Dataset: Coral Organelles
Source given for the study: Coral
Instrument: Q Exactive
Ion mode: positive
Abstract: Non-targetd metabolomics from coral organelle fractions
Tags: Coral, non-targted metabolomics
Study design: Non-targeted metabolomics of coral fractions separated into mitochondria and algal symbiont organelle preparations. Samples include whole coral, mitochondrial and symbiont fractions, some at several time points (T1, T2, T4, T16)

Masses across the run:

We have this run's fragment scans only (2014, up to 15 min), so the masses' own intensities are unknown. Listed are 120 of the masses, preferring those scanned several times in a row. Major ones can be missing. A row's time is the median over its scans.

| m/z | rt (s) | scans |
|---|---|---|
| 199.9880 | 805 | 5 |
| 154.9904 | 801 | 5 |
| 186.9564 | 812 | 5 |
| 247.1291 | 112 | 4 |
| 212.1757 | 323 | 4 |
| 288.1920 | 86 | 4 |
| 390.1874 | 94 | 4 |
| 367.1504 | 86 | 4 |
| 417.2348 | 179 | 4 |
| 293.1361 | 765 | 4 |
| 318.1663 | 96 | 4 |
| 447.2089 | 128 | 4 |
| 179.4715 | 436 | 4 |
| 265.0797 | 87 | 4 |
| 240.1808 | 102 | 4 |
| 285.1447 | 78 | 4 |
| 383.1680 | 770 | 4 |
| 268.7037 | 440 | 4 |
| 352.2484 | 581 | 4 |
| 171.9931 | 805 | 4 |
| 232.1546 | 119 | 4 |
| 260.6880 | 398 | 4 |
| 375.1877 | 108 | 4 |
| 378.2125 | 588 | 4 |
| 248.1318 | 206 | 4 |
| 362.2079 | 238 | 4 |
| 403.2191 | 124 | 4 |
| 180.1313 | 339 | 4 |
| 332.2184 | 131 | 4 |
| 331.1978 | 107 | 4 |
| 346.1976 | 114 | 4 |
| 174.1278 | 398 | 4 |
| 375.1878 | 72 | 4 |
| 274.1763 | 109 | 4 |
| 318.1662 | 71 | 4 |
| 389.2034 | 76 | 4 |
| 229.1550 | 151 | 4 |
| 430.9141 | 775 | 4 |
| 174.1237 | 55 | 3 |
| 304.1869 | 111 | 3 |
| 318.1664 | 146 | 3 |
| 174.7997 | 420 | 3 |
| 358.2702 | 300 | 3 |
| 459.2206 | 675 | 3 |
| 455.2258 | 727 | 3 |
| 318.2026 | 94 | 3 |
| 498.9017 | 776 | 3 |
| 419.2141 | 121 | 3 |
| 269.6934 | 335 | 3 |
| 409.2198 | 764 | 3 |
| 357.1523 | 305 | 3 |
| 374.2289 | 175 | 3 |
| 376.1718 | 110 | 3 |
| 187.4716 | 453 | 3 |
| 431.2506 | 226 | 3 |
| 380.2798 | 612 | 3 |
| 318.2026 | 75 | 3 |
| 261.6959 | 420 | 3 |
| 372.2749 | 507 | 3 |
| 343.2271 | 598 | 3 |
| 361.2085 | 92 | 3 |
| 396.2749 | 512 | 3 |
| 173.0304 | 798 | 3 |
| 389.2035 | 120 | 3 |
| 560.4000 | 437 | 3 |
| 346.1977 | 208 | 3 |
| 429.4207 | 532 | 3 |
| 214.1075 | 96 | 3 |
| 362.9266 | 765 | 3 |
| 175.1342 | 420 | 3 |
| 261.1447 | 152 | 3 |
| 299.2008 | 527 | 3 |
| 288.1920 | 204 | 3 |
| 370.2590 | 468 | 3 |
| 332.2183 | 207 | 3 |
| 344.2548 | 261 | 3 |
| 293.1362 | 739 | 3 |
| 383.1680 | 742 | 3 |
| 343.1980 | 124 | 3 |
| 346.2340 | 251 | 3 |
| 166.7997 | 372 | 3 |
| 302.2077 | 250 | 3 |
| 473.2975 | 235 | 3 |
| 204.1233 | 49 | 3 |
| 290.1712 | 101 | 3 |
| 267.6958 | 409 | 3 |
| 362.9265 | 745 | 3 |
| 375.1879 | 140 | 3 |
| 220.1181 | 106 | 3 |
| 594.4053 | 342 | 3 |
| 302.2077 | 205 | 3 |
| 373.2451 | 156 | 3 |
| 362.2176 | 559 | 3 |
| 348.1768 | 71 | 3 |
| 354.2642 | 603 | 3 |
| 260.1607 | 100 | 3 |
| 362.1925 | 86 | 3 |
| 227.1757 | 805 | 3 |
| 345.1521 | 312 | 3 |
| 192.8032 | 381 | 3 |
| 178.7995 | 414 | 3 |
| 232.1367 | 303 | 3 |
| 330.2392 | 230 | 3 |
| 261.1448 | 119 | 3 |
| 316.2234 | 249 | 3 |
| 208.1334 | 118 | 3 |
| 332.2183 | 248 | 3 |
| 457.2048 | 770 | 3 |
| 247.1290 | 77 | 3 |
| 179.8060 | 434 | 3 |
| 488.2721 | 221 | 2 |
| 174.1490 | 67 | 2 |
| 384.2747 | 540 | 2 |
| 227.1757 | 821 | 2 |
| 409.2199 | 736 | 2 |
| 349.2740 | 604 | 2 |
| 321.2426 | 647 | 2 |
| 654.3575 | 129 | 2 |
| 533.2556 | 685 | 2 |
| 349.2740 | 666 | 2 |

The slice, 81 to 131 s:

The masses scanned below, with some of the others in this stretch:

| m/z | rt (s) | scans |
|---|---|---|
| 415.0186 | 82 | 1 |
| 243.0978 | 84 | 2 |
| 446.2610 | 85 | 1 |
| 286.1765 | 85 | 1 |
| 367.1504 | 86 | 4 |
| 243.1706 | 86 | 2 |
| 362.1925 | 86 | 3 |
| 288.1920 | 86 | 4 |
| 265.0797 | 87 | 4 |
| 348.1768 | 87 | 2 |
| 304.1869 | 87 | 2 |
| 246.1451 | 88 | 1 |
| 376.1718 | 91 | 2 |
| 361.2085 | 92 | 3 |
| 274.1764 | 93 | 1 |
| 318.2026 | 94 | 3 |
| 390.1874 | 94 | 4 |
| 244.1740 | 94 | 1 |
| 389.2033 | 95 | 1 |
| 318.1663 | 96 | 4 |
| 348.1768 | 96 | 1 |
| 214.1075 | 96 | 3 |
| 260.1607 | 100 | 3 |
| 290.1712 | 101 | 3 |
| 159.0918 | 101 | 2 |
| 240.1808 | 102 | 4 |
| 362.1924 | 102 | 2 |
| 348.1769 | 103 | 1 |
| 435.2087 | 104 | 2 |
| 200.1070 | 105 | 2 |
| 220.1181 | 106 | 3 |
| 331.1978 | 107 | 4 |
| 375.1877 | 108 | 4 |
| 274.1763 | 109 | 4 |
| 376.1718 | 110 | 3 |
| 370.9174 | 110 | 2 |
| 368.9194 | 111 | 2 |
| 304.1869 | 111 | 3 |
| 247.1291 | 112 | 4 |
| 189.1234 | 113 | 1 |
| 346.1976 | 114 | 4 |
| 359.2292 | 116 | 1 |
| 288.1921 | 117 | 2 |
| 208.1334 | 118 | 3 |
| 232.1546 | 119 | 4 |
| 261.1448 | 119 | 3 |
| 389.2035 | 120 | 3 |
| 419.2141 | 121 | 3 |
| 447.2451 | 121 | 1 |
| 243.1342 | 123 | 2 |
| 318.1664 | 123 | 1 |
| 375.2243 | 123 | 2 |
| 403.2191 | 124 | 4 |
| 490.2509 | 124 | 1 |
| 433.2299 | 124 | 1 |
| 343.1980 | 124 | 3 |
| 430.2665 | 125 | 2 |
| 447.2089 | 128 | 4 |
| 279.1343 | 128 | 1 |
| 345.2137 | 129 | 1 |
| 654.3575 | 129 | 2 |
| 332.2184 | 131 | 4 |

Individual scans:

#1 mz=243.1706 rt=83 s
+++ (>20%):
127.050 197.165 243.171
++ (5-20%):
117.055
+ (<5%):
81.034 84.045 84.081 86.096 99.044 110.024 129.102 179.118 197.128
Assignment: Likely formula C12H22N2O3 ([M+H]+, ion C12H23N2O3+). Estimated probability 0.90. Class: Carboxylic acids and derivatives.
Annotated peaks: 243.171 precursor | 197.165 C11H21N2O+ (loss of CH2O2) | 127.050 C5H7N2O2+ (loss of C7H16O) | 117.055 C5H9O3+ (loss of C7H14N2) | 99.044 C5H7O2+ (loss of C7H16N2O) | 84.081 C5H10N+ (loss of C7H13NO3) | 81.034 C5H5O+ (loss of C7H18N2O2)

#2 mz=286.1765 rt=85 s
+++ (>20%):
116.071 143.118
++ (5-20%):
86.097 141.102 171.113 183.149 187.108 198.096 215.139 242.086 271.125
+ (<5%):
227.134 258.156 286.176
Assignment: Likely formula C13H23N3O4 ([M+H]+, ion C13H24N3O4+). Estimated probability 0.96. Class: Carboxylic acids and derivatives.
Annotated peaks: 286.176 precursor | 215.139 C10H19N2O3+ (loss of C3H5NO) | 187.108 C8H15N2O3+ (loss of C5H9NO) | 183.149 C10H19N2O+ (loss of C3H5NO3) | 171.113 C8H15N2O2+ (loss of C5H9NO2) | 143.118 C7H15N2O+ (loss of C6H9NO3) | 141.102 C7H13N2O+ (loss of C6H11NO3) | 116.071 C5H10NO2+ (loss of C8H14N2O2) | 86.097 C5H12N+
Structure candidates for C13H23N3O4 [M+H]+, most likely first: 14% Gly-Leu-Pro, CC(C)CC(NC(=O)CN)C(=O)N1CCCC1C(=O)O | 9% Ala-Val-Pro, CC(N)C(=O)NC(C(=O)N1CCCC1C(=O)O)C(C)C | 6% Gly-Ile-Pro, CCC(C)C(NC(=O)CN)C(=O)N1CCCC1C(=O)O | 6% CC(C)CC(N)C(=O)NCC(=O)N1CCCC1C(=O)O | 3% Val-Ala-Pro, CC(NC(=O)C(N)C(C)C)C(=O)N1CCCC1C(=O)O | 62% not listed

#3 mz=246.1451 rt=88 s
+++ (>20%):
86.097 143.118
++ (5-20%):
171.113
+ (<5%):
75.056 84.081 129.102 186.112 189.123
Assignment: Likely formula C10H19N3O4 ([M+H]+, ion C10H20N3O4+). Estimated probability 1.00. Class: Carboxylic acids and derivatives.
Annotated peaks: 171.113 C8H15N2O2+ (loss of C2H5NO2) | 143.118 C7H15N2O+ (loss of C3H5NO3) | 86.097 C5H12N+ (loss of C5H8N2O4)
Structure candidates for C10H19N3O4 [M+H]+, most likely first: 33% Gly-Leu-Gly, CC(C)CC(NC(=O)CN)C(=O)NCC(=O)O | 67% not listed

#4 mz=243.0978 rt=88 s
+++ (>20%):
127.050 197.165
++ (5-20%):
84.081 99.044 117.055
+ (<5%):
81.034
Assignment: The ion is C10H15N2O5+.

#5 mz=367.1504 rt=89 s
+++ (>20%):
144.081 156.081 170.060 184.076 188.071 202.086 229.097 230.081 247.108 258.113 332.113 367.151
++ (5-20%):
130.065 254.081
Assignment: Best formula C17H22N2O7 as [M+H]+; not identified further.
Annotated peaks: 367.151 precursor | 332.113 C17H18NO6+ (loss of H2O + NH3) | 258.113 C15H16NO3+ (loss of C2H7NO4) | 254.081 C15H12NO3+ | 247.108 C13H15N2O3+ (loss of C4H8O4) | 230.081 C13H12NO3+ (loss of C4H11NO4) | 229.097 C13H13N2O2+ (loss of C4H10O5) | 202.086 C12H12NO2+ (loss of C5H11NO5) | 188.071 C11H10NO2+ (loss of C6H13NO5) | 184.076 C12H10NO+ (loss of C5H13NO6) | 170.060 C11H8NO+ (loss of C6H15NO6) | 156.081 C11H10N+ | 144.081 C10H10N+ | 130.065 C9H8N+

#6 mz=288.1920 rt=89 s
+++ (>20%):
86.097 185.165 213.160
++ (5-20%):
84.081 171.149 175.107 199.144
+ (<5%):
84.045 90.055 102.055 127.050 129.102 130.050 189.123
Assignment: Likely formula C13H25N3O4 ([M+H]+, ion C13H26N3O4+). Estimated probability 0.98.
Annotated peaks: 213.160 C11H21N2O2+ (loss of C2H5NO2) | 199.144 C10H19N2O2+ (loss of C3H7NO2) | 185.165 C10H21N2O+ (loss of C3H5NO3) | 175.107 C7H15N2O3+ (loss of C6H11NO) | 171.149 C9H19N2O+ (loss of C4H7NO3) | 86.097 C5H12N+ | 84.081 C5H10N+

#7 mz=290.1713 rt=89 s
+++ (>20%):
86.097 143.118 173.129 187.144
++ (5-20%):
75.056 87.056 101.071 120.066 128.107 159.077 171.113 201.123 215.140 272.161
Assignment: Likely formula C12H23N3O5 ([M+H]+, ion C12H24N3O5+). Estimated probability 0.95.
Annotated peaks: 272.161 C12H22N3O4+ (loss of H2O) | 215.140 C10H19N2O3+ (loss of C2H5NO2) | 201.123 C9H17N2O3+ (loss of C3H7NO2) | 187.144 C9H19N2O2+ (loss of C3H5NO3) | 173.129 C8H17N2O2+ (loss of C4H7NO3) | 171.113 C8H15N2O2+ (loss of C4H9NO3) | 159.077 C6H11N2O3+ (loss of C6H13NO2) | 143.118 C7H15N2O+ (loss of C5H9NO4) | 128.107 C7H14NO+ (loss of C5H10N2O4) | 120.066 C4H10NO3+ (loss of C8H14N2O2) | 101.071 C4H9N2O+ (loss of C8H15NO4) | 87.056 C3H7N2O+ | 86.097 C5H12N+ | 75.056 C2H7N2O+
Structure candidates for C12H23N3O5 [M+H]+, most likely first: 8% Leu-Ser-Ala, CC(C)CC(N)C(=O)NC(CO)C(=O)NC(C)C(=O)O | 7% Ser-Leu-Ala, CC(C)CC(NC(=O)C(N)CO)C(=O)NC(C)C(=O)O | 6% Gly-Leu-Thr, CC(C)CC(NC(=O)CN)C(=O)NC(C(=O)O)C(C)O | 79% not listed

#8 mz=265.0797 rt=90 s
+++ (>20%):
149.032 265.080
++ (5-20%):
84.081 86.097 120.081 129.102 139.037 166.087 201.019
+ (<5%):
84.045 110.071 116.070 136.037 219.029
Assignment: [M+Na]+ of C10H14N2O5; probably Thymidine, Cc1cn(C2CC(O)C(CO)O2)c(=O)[nH]c1=O or a near isomer. Estimated probability 0.73. Class: Pyrimidine nucleosides.
Annotated peaks: 265.080 precursor | 166.087 C9H12NO2+ (loss of CH2NNaO3) | 149.032 C5H6N2NaO2+ (loss of C5H8O3) | 139.037 C5H8NaO3+ (loss of C5H6N2O2) | 129.102 C6H13N2O+ (loss of C4HNaO4) | 120.081 C8H10N+ (loss of C2H4NNaO5) | 86.097 C5H12N+ (loss of C5H2NNaO5) | 84.081 C5H10N+ (loss of C5H4NNaO5)
Structure candidates for C10H14N2O5 [M+Na]+, most likely first: 47% Thymidine, Cc1cn(C2CC(O)C(CO)O2)c(=O)[nH]c1=O | 4% Cc1cn(C2OCC(O)C2CO)c(=O)nc1O | 49% not listed

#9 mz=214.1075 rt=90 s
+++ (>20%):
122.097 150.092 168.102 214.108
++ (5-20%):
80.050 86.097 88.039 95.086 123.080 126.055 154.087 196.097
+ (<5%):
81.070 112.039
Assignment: Putatively kainic acid (C10H15NO4, [M+H]+): C=C(C)C1CNC(C(=O)O)C1CC(=O)O.
Annotated peaks: 214.108 precursor | 196.097 C10H14NO3+ (loss of H2O) | 168.102 C9H14NO2+ (loss of CH2O2) | 154.087 C8H12NO2+ from *C1C(C(=C)C)CNC1C(=O)O | 150.092 C9H12NO+ (loss of CH2O2 + H2O) | 126.055 C6H8NO2+ (loss of C4H8O2) | 123.080 C8H11O+ (loss of C2H5NO3) | 122.097 C8H12N+ (loss of C2H4O4) | 112.039 C5H6NO2+ (loss of C5H10O2) | 95.086 C7H11+ (loss of C3H5NO4) | 88.039 C3H6NO2+ (loss of C7H10O2) | 81.070 C6H9+ (loss of C4H7NO4) | 80.050 C5H6N+ (loss of C5H10O4)

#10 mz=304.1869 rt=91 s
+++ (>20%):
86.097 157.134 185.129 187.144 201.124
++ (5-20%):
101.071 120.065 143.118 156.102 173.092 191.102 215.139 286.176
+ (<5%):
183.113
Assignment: Likely formula C13H25N3O5 ([M+H]+, ion C13H26N3O5+). Estimated probability 0.97. Class: Polypeptides.
Annotated peaks: 286.176 C13H24N3O4+ (loss of H2O) | 215.139 C10H19N2O3+ (loss of C3H7NO2) | 201.124 C9H17N2O3+ (loss of C4H9NO2) | 191.102 C7H15N2O4+ (loss of C6H11NO) | 187.144 C9H19N2O2+ (loss of C4H7NO3) | 185.129 C9H17N2O2+ (loss of C4H9NO3) | 183.113 C9H15N2O2+ (loss of C4H11NO3) | 173.092 C7H13N2O3+ (loss of C6H13NO2) | 157.134 C8H17N2O+ (loss of C5H9NO4) | 156.102 C8H14NO2+ (loss of C5H12N2O3) | 143.118 C7H15N2O+ (loss of C6H11NO4) | 120.065 C4H10NO3+ (loss of C9H16N2O2) | 101.071 C4H9N2O+ | 86.097 C5H12N+

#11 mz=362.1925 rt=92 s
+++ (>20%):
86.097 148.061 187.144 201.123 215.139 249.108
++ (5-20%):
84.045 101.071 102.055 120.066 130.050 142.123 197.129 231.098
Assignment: Likely formula C15H27N3O7 ([M+H]+, ion C15H28N3O7+). Estimated probability 0.99. Class: Polypeptides.
Annotated peaks: 249.108 C9H17N2O6+ (loss of C6H11NO) | 231.098 C9H15N2O5+ (loss of C6H13NO2) | 215.139 C10H19N2O3+ (loss of C5H9NO4) | 201.123 C9H17N2O3+ (loss of C6H11NO4) | 197.129 C10H17N2O2+ (loss of C5H11NO5) | 187.144 C9H19N2O2+ (loss of C6H9NO5) | 148.061 C5H10NO4+ | 142.123 C8H16NO+ | 130.050 C5H8NO3+ | 120.066 C4H10NO3+ | 102.055 C4H8NO2+ | 101.071 C4H9N2O+ | 86.097 C5H12N+ | 84.045 C4H6NO+
Structure candidates for C15H27N3O7 [M+H]+, most likely first: 12% Leu-Thr-Glu, CC(C)CC(N)C(=O)NC(C(=O)NC(CCC(=O)O)C(=O)O)C(C)O | 9% Ile-Thr-Glu, CCC(C)C(N)C(=O)NC(C(=O)NC(CCC(=O)O)C(=O)O)C(C)O | 79% not listed

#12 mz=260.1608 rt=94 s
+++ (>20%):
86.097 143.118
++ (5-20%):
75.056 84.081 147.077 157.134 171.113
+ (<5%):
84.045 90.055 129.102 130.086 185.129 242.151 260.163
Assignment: Likely formula C11H21N3O4 ([M+H]+, ion C11H22N3O4+). Estimated probability 0.96.
Annotated peaks: 260.163 precursor | 185.129 C9H17N2O2+ (loss of C2H5NO2) | 171.113 C8H15N2O2+ (loss of C3H7NO2) | 157.134 C8H17N2O+ (loss of C3H5NO3) | 147.077 C5H11N2O3+ (loss of C6H11NO) | 143.118 C7H15N2O+ (loss of C4H7NO3) | 86.097 C5H12N+ (loss of C6H10N2O4) | 84.081 C5H10N+ (loss of C6H12N2O4) | 75.056 C2H7N2O+ (loss of C9H15NO3)

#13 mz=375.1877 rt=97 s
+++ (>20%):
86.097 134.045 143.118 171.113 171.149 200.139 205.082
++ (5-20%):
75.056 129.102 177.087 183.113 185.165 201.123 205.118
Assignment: Likely formula C15H26N4O7 ([M+H]+, ion C15H27N4O7+). Estimated probability 0.99. Class: Polypeptides.
Annotated peaks: 205.118 C8H17N2O4+ (loss of C7H10N2O3) | 205.082 C7H13N2O5+ (loss of C8H14N2O2) | 201.123 C9H17N2O3+ (loss of C6H10N2O4) | 200.139 C9H18N3O2+ (loss of C6H9NO5) | 185.165 C10H21N2O+ (loss of C5H6N2O6) | 183.113 C9H15N2O2+ (loss of C6H12N2O5) | 177.087 C6H13N2O4+ (loss of C9H14N2O3) | 171.149 C9H19N2O+ | 171.113 C8H15N2O2+ | 143.118 C7H15N2O+ | 134.045 C4H8NO4+ | 129.102 C6H13N2O+ | 86.097 C5H12N+ | 75.056 C2H7N2O+

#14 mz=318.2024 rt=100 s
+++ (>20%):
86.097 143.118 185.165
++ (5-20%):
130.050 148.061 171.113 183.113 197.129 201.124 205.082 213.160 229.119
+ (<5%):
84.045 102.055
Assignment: Tentatively Ile-Ser-Val, CCC(C)C(N)C(=O)NC(CO)C(=O)NC(C(=O)O)C(C)C or a related isomer (C14H27N3O5, [M+H]+). Estimated probability 0.51.
Annotated peaks: 229.119 C10H17N2O4+ (loss of C4H11NO) | 213.160 C11H21N2O2+ (loss of C3H7NO3) | 205.082 C7H13N2O5+ (loss of C7H15N) | 201.124 C9H17N2O3+ (loss of C5H11NO2) | 197.129 C10H17N2O2+ (loss of C4H11NO3) | 185.165 C10H21N2O+ (loss of C4H7NO4) | 183.113 C9H15N2O2+ (loss of C5H13NO3) | 171.113 C8H15N2O2+ (loss of C6H13NO3) | 148.061 C5H10NO4+ (loss of C9H18N2O) | 143.118 C7H15N2O+ (loss of C7H13NO4) | 130.050 C5H8NO3+ (loss of C9H20N2O2) | 102.055 C4H8NO2+ | 86.097 C5H12N+ | 84.045 C4H6NO+

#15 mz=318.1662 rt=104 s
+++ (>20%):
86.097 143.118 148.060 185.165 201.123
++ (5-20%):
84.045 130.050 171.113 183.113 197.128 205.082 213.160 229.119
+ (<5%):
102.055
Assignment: Likely formula C13H23N3O6 ([M+H]+, ion C13H24N3O6+). Estimated probability 0.95.
Annotated peaks: 229.119 C10H17N2O4+ (loss of C3H7NO2) | 213.160 C11H21N2O2+ (loss of C2H3NO4) | 205.082 C7H13N2O5+ (loss of C6H11NO) | 201.123 C9H17N2O3+ (loss of C4H7NO3) | 197.128 C10H17N2O2+ (loss of C3H7NO4) | 185.165 C10H21N2O+ (loss of C3H3NO5) | 183.113 C9H15N2O2+ (loss of C4H9NO4) | 171.113 C8H15N2O2+ (loss of C5H9NO4) | 148.060 C5H10NO4+ (loss of C8H14N2O2) | 143.118 C7H15N2O+ (loss of C6H9NO5) | 130.050 C5H8NO3+ (loss of C8H16N2O3) | 102.055 C4H8NO2+ | 86.097 C5H12N+ | 84.045 C4H6NO+

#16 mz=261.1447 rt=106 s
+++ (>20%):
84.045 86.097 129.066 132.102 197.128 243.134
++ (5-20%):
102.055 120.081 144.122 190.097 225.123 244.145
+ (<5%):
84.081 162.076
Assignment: The ion is C11H21N2O5+. Estimated probability 1.00. Class: Carboxylic acids and derivatives.
Annotated peaks: 243.134 C11H19N2O4+ (loss of H2O) | 225.123 C11H17N2O3+ (loss of 2 H2O) | 197.128 C10H17N2O2+ (loss of CH2O2 + H2O) | 162.076 C6H12NO4+ (loss of C5H9NO) | 132.102 C6H14NO2+ (loss of C5H7NO3) | 129.066 C5H9N2O2+ (loss of C6H12O3) | 120.081 C8H10N+ | 102.055 C4H8NO2+ (loss of C7H13NO3) | 86.097 C5H12N+ (loss of C6H9NO5) | 84.081 C5H10N+ (loss of C6H11NO5) | 84.045 C4H6NO+ (loss of C7H15NO4)

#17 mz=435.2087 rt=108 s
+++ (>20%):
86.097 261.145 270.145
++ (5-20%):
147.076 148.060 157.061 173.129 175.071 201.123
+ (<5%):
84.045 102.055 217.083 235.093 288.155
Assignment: Likely formula C17H30N4O9 ([M+H]+, ion C17H31N4O9+). Estimated probability 1.00. Class: Polypeptides.
Annotated peaks: 270.145 C12H20N3O4+ (loss of C5H11NO5) | 261.145 C11H21N2O5+ (loss of C6H10N2O4) | 235.093 C8H15N2O6+ | 201.123 C9H17N2O3+ | 175.071 C6H11N2O4+ | 173.129 C8H17N2O2+ | 157.061 C6H9N2O3+ | 148.060 C5H10NO4+ | 147.076 C5H11N2O3+ | 102.055 C4H8NO2+ | 86.097 C5H12N+

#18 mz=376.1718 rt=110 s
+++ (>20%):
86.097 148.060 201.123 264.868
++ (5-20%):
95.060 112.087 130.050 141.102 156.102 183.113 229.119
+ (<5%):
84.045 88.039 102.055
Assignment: Likely formula C15H25N3O8 ([M+H]+, ion C15H26N3O8+). Estimated probability 1.00. Class: Polypeptides.
Annotated peaks: 229.119 C10H17N2O4+ (loss of C5H9NO4) | 201.123 C9H17N2O3+ (loss of C6H9NO5) | 183.113 C9H15N2O2+ (loss of C6H11NO6) | 156.102 C8H14NO2+ | 148.060 C5H10NO4+ | 141.102 C7H13N2O+ | 130.050 C5H8NO3+ | 112.087 C5H10N3+ | 95.060 C5H7N2+ | 86.097 C5H12N+ | 84.045 C4H6NO+
Structure candidates for C15H25N3O8 [M+H]+, most likely first: 9% Asp-Ile-Glu, CCC(C)C(NC(=O)C(N)CC(=O)O)C(=O)NC(CCC(=O)O)C(=O)O | 4% Asp-Leu-Glu, CC(C)CC(NC(=O)C(N)CC(=O)O)C(=O)NC(CCC(=O)O)C(=O)O | 87% not listed

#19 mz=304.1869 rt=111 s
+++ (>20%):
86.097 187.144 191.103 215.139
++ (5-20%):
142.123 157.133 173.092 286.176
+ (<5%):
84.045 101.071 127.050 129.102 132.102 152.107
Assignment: Likely formula C13H25N3O5 ([M+H]+, ion C13H26N3O5+). Estimated probability 0.97.
Annotated peaks: 286.176 C13H24N3O4+ (loss of H2O) | 215.139 C10H19N2O3+ (loss of C3H7NO2) | 191.103 C7H15N2O4+ (loss of C6H11NO) | 187.144 C9H19N2O2+ (loss of C4H7NO3) | 173.092 C7H13N2O3+ (loss of C6H13NO2) | 157.133 C8H17N2O+ (loss of C5H9NO4) | 142.123 C8H16NO+ (loss of C5H10N2O4) | 127.050 C5H7N2O2+ (loss of C8H19NO3) | 86.097 C5H12N+
Structure candidates for C13H25N3O5 [M+H]+, most likely first: 45% Ile-Thr-Ala, CCC(C)C(N)C(=O)NC(C(=O)NC(C)C(=O)O)C(C)O | 6% Leu-Thr-Ala, CC(C)CC(N)C(=O)NC(C(=O)NC(C)C(=O)O)C(C)O | 49% not listed

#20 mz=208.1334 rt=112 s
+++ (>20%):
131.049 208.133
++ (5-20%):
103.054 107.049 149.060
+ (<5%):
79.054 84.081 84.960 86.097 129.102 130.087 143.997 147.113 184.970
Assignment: The ion is C12H18NO2+. Estimated probability 1.00.
Annotated peaks: 208.133 precursor | 149.060 C9H9O2+ (loss of C3H9N) | 131.049 C9H7O+ | 107.049 C7H7O+ (loss of C5H11NO) | 103.054 C8H7+ (loss of C4H11NO2) | 86.097 C5H12N+ (loss of C7H6O2) | 84.081 C5H10N+ (loss of C7H8O2) | 79.054 C6H7+ (loss of C6H11NO2)

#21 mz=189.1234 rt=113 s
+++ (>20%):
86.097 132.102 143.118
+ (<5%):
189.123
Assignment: Likely formula C8H16N2O3 ([M+H]+, ion C8H17N2O3+). Estimated probability 0.98. Class: Carboxylic acids and derivatives.
Annotated peaks: 189.123 precursor | 143.118 C7H15N2O+ (loss of CH2O2) | 132.102 C6H14NO2+ (loss of C2H3NO) | 86.097 C5H12N+ (loss of C3H5NO3)
Structure candidates for C8H16N2O3 [M+H]+, most likely first: 16% Gly-Ile, CCC(C)C(NC(=O)CN)C(=O)O | 12% Gly-Leu, CC(C)CC(NC(=O)CN)C(=O)O | 72% not listed

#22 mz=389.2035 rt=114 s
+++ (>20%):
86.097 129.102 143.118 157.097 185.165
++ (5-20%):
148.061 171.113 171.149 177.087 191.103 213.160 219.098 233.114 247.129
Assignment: Likely formula C16H28N4O7 ([M+H]+, ion C16H29N4O7+). Estimated probability 0.95. Class: Polypeptides.
Annotated peaks: 247.129 C10H19N2O5+ (loss of C6H10N2O2) | 233.114 C9H17N2O5+ (loss of C7H12N2O2) | 219.098 C8H15N2O5+ (loss of C8H14N2O2) | 213.160 C11H21N2O2+ (loss of C5H8N2O5) | 191.103 C7H15N2O4+ (loss of C9H14N2O3) | 185.165 C10H21N2O+ | 177.087 C6H13N2O4+ | 171.149 C9H19N2O+ | 171.113 C8H15N2O2+ | 157.097 C7H13N2O2+ | 148.061 C5H10NO4+ | 143.118 C7H15N2O+ | 129.102 C6H13N2O+ | 86.097 C5H12N+

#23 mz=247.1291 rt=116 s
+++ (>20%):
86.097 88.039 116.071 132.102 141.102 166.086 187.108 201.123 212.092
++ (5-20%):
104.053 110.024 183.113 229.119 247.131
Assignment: The ion is C10H19N2O5+. Estimated probability 1.00.
Annotated peaks: 247.131 precursor | 229.119 C10H17N2O4+ (loss of H2O) | 212.092 C10H14NO4+ (loss of H2O + NH3) | 201.123 C9H17N2O3+ (loss of CH2O2) | 187.108 C8H15N2O3+ (loss of C2H4O2) | 183.113 C9H15N2O2+ (loss of CH2O2 + H2O) | 166.086 C9H12NO2+ | 141.102 C7H13N2O+ (loss of C3H6O4) | 132.102 C6H14NO2+ (loss of C4H5NO3) | 116.071 C5H10NO2+ (loss of C5H9NO3) | 110.024 C5H4NO2+ | 88.039 C3H6NO2+ (loss of C7H13NO3) | 86.097 C5H12N+ (loss of C5H7NO5)

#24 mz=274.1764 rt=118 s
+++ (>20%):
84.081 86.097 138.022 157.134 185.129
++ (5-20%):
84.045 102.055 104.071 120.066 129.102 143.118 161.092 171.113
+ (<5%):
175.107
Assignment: Likely formula C12H23N3O4 ([M+H]+, ion C12H24N3O4+). Estimated probability 0.96. Class: Polypeptides.
Annotated peaks: 185.129 C9H17N2O2+ (loss of C3H7NO2) | 175.107 C7H15N2O3+ (loss of C5H9NO) | 171.113 C8H15N2O2+ (loss of C4H9NO2) | 161.092 C6H13N2O3+ (loss of C6H11NO) | 157.134 C8H17N2O+ (loss of C4H7NO3) | 143.118 C7H15N2O+ (loss of C5H9NO3) | 129.102 C6H13N2O+ (loss of C6H11NO3) | 120.066 C4H10NO3+ (loss of C8H14N2O) | 104.071 C4H10NO2+ (loss of C8H14N2O2) | 102.055 C4H8NO2+ (loss of C8H16N2O2) | 86.097 C5H12N+ (loss of C7H12N2O4) | 84.081 C5H10N+ (loss of C7H14N2O4) | 84.045 C4H6NO+ (loss of C8H18N2O3)
Structure candidates for C12H23N3O4 [M+H]+, most likely first: 16% Leu-Ala-Ala, CC(C)CC(N)C(=O)NC(C)C(=O)NC(C)C(=O)O | 15% Ile-Ala-Ala, CCC(C)C(N)C(=O)NC(C)C(=O)NC(C)C(=O)O | 69% not listed

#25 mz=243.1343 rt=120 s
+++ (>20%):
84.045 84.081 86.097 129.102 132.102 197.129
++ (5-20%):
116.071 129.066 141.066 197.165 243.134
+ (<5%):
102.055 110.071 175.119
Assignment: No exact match. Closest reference: Pyroglutamylvaline, CC(C)C(NC(=O)C1CCC(=O)N1)C(=O)O ([M+H]+ 229.1183), shifted by +14.0157 (+CH2). Formula C11H18N2O4, [M+H]+. Likely change: one more CH2 (methylated form or homolog). The link is tentative.
Annotated peaks: 243.134 precursor | 197.129 C10H17N2O2+ (loss of CH2O2) | 132.102 C6H14NO2+ (loss of C5H5NO2) | 129.066 C5H9N2O2+ (loss of C6H10O2) | 116.071 C5H10NO2+ (loss of C6H9NO2) | 86.097 C5H12N+ (loss of C6H7NO4) | 84.081 C5H10N+ (loss of C6H9NO4) | 84.045 C4H6NO+ (loss of C7H13NO3)

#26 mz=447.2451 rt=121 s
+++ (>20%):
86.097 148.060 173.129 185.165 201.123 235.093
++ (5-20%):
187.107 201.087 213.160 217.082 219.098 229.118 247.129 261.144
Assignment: Likely formula C19H34N4O8 ([M+H]+, ion C19H35N4O8+). Estimated probability 0.98.
Annotated peaks: 261.144 C11H21N2O5+ (loss of C8H14N2O3) | 247.129 C10H19N2O5+ | 235.093 C8H15N2O6+ | 229.118 C10H17N2O4+ | 219.098 C8H15N2O5+ | 217.082 C8H13N2O5+ | 213.160 C11H21N2O2+ | 201.123 C9H17N2O3+ | 201.087 C8H13N2O4+ | 187.107 C8H15N2O3+ | 185.165 C10H21N2O+ | 173.129 C8H17N2O2+ | 148.060 C5H10NO4+ | 86.097 C5H12N+

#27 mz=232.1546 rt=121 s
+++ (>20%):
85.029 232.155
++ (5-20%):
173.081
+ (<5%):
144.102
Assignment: The ion is C11H22NO4+. Estimated probability 1.00.
Annotated peaks: 232.155 precursor | 173.081 C8H13O4+ (loss of C3H9N) | 85.029 C4H5O2+ (loss of C7H17NO2)

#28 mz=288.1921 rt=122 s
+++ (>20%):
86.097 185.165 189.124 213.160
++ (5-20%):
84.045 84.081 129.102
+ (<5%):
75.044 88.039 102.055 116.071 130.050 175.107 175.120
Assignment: Likely formula C13H25N3O4 ([M+H]+, ion C13H26N3O4+). Estimated probability 1.00. Class: Polypeptides.
Annotated peaks: 213.160 C11H21N2O2+ (loss of C2H5NO2) | 189.124 C8H17N2O3+ (loss of C5H9NO) | 185.165 C10H21N2O+ (loss of C3H5NO3) | 175.107 C7H15N2O3+ (loss of C6H11NO) | 129.102 C6H13N2O+ (loss of C7H13NO3) | 86.097 C5H12N+ | 84.081 C5H10N+ | 84.045 C4H6NO+

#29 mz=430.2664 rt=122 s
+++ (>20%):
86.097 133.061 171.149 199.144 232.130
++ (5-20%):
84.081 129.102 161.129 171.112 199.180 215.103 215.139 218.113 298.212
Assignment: Likely formula C19H35N5O6 ([M+H]+, ion C19H36N5O6+). Estimated probability 0.98.
Annotated peaks: 298.212 C15H28N3O3+ (loss of C4H8N2O3) | 232.130 C9H18N3O4+ (loss of C10H18N2O2) | 218.113 C8H16N3O4+ | 215.139 C10H19N2O3+ | 215.103 C9H15N2O4+ | 199.180 C11H23N2O+ | 199.144 C10H19N2O2+ | 171.149 C9H19N2O+ | 171.112 C8H15N2O2+ | 161.129 C7H17N2O2+ | 133.061 C4H9N2O3+ | 129.102 C6H13N2O+ | 86.097 C5H12N+ | 84.081 C5H10N+

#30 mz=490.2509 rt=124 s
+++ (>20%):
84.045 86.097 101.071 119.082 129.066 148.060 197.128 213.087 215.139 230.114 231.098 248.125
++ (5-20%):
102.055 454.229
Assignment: Likely formula C20H35N5O9 ([M+H]+, ion C20H36N5O9+). Estimated probability 0.87.
Annotated peaks: 454.229 C20H32N5O7+ (loss of 2 H2O) | 248.125 C9H18N3O5+ | 231.098 C9H15N2O5+ | 230.114 C9H16N3O4+ | 215.139 C10H19N2O3+ | 213.087 C9H13N2O4+ | 197.128 C10H17N2O2+ | 148.060 C5H10NO4+ | 129.066 C5H9N2O2+ | 119.082 C4H11N2O2+ | 102.055 C4H8NO2+ | 101.071 C4H9N2O+ | 86.097 C5H12N+ | 84.045 C4H6NO+

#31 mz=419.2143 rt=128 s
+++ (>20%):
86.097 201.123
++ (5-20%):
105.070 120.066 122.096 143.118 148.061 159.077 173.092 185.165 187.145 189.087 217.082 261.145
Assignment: Likely formula C17H30N4O8 ([M+H]+, ion C17H31N4O8+). Estimated probability 0.93.
Annotated peaks: 261.145 C11H21N2O5+ (loss of C6H10N2O3) | 217.082 C8H13N2O5+ | 201.123 C9H17N2O3+ | 189.087 C7H13N2O4+ | 187.145 C9H19N2O2+ | 185.165 C10H21N2O+ | 173.092 C7H13N2O3+ | 159.077 C6H11N2O3+ | 148.061 C5H10NO4+ | 143.118 C7H15N2O+ | 122.096 C8H12N+ | 120.066 C4H10NO3+ | 105.070 C8H9+ | 86.097 C5H12N+

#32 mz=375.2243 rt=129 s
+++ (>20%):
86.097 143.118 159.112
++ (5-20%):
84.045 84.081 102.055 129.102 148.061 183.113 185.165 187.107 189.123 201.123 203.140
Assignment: Likely formula C16H30N4O6 ([M+H]+, ion C16H31N4O6+). Estimated probability 0.96.
Annotated peaks: 203.140 C9H19N2O3+ (loss of C7H12N2O3) | 201.123 C9H17N2O3+ (loss of C7H14N2O3) | 189.123 C8H17N2O3+ (loss of C8H14N2O3) | 187.107 C8H15N2O3+ (loss of C8H16N2O3) | 185.165 C10H21N2O+ (loss of C6H10N2O5) | 183.113 C9H15N2O2+ (loss of C7H16N2O4) | 159.112 C7H15N2O2+ | 148.061 C5H10NO4+ | 143.118 C7H15N2O+ | 129.102 C6H13N2O+ | 102.055 C4H8NO2+ | 86.097 C5H12N+ | 84.081 C5H10N+ | 84.045 C4H6NO+

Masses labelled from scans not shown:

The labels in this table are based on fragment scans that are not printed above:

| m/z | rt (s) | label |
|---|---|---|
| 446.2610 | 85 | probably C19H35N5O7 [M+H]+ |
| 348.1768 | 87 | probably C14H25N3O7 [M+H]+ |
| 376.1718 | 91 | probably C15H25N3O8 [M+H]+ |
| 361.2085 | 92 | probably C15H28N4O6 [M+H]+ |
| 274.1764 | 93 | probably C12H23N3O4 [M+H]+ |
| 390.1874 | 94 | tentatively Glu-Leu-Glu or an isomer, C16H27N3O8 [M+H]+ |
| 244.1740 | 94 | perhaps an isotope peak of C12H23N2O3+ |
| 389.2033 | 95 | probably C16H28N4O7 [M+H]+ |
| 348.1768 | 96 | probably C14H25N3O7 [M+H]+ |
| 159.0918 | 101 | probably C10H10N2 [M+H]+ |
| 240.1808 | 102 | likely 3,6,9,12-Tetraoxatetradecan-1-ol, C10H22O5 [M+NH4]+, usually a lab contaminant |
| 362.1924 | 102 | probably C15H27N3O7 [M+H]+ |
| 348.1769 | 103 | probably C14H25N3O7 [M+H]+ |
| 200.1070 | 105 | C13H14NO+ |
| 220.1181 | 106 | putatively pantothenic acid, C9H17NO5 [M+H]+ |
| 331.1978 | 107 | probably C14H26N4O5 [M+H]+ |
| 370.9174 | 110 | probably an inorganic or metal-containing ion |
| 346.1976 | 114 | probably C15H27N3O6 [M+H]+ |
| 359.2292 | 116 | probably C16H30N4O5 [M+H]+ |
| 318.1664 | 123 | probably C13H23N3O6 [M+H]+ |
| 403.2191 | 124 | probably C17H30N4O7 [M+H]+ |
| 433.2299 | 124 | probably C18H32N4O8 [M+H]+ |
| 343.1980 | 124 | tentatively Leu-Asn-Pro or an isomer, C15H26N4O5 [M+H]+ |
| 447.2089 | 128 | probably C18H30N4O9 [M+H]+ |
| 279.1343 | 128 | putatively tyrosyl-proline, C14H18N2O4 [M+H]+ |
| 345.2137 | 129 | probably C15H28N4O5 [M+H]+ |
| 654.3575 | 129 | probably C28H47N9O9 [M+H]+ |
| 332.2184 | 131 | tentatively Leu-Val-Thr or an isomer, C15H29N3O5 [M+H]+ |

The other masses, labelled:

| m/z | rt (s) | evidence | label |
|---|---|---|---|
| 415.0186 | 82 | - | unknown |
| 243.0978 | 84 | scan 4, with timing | probably [M+H]+ of the molecule that gives 265.0797 (likely Thymidine or an isomer) |
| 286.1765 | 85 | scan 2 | probably C13H23N3O4 [M+H]+ |
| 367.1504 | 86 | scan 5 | probably C17H22N2O7 [M+H]+ |
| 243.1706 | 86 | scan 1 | probably C12H22N2O3 [M+H]+ |
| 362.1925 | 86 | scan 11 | probably C15H27N3O7 [M+H]+ |
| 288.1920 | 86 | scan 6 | probably C13H25N3O4 [M+H]+ |
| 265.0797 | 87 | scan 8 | likely Thymidine or an isomer, C10H14N2O5 [M+Na]+ |
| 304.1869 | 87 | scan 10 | probably C13H25N3O5 [M+H]+ |
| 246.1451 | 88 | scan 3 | probably C10H19N3O4 [M+H]+ |
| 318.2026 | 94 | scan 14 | tentatively Ile-Ser-Val or an isomer, C14H27N3O5 [M+H]+ |
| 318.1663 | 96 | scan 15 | probably C13H23N3O6 [M+H]+ |
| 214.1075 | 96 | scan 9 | putatively kainic acid, C10H15NO4 [M+H]+ |
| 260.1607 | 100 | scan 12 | probably C11H21N3O4 [M+H]+ |
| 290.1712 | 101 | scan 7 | probably C12H23N3O5 [M+H]+ |
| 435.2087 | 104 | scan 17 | probably C17H30N4O9 [M+H]+ |
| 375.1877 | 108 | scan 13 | probably C15H26N4O7 [M+H]+ |
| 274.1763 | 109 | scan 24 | probably C12H23N3O4 [M+H]+ |
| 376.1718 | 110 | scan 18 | probably C15H25N3O8 [M+H]+ |
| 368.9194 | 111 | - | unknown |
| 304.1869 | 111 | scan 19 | probably C13H25N3O5 [M+H]+ |
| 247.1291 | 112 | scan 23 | C10H19N2O5+ |
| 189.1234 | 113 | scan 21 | probably C8H16N2O3 [M+H]+ |
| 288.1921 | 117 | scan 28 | probably C13H25N3O4 [M+H]+ |
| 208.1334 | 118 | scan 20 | C12H18NO2+ |
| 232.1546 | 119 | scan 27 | C11H22NO4+ |
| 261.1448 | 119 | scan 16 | C11H21N2O5+ |
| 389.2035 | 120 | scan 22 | probably C16H28N4O7 [M+H]+ |
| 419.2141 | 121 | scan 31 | probably C17H30N4O8 [M+H]+ |
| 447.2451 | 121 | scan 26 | probably C19H34N4O8 [M+H]+ |
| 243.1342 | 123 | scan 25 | probably C11H18N2O4 [M+H]+ |
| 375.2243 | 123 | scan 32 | probably C16H30N4O6 [M+H]+ |
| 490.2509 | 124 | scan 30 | probably C20H35N5O9 [M+H]+ |
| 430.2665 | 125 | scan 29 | probably C19H35N5O6 [M+H]+ |

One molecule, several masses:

- At 87 s, 2 masses probably come from one molecule, likely Thymidine or an isomer (C10H14N2O5): 265.0797 [M+Na]+ and 243.0978 [M+H]+.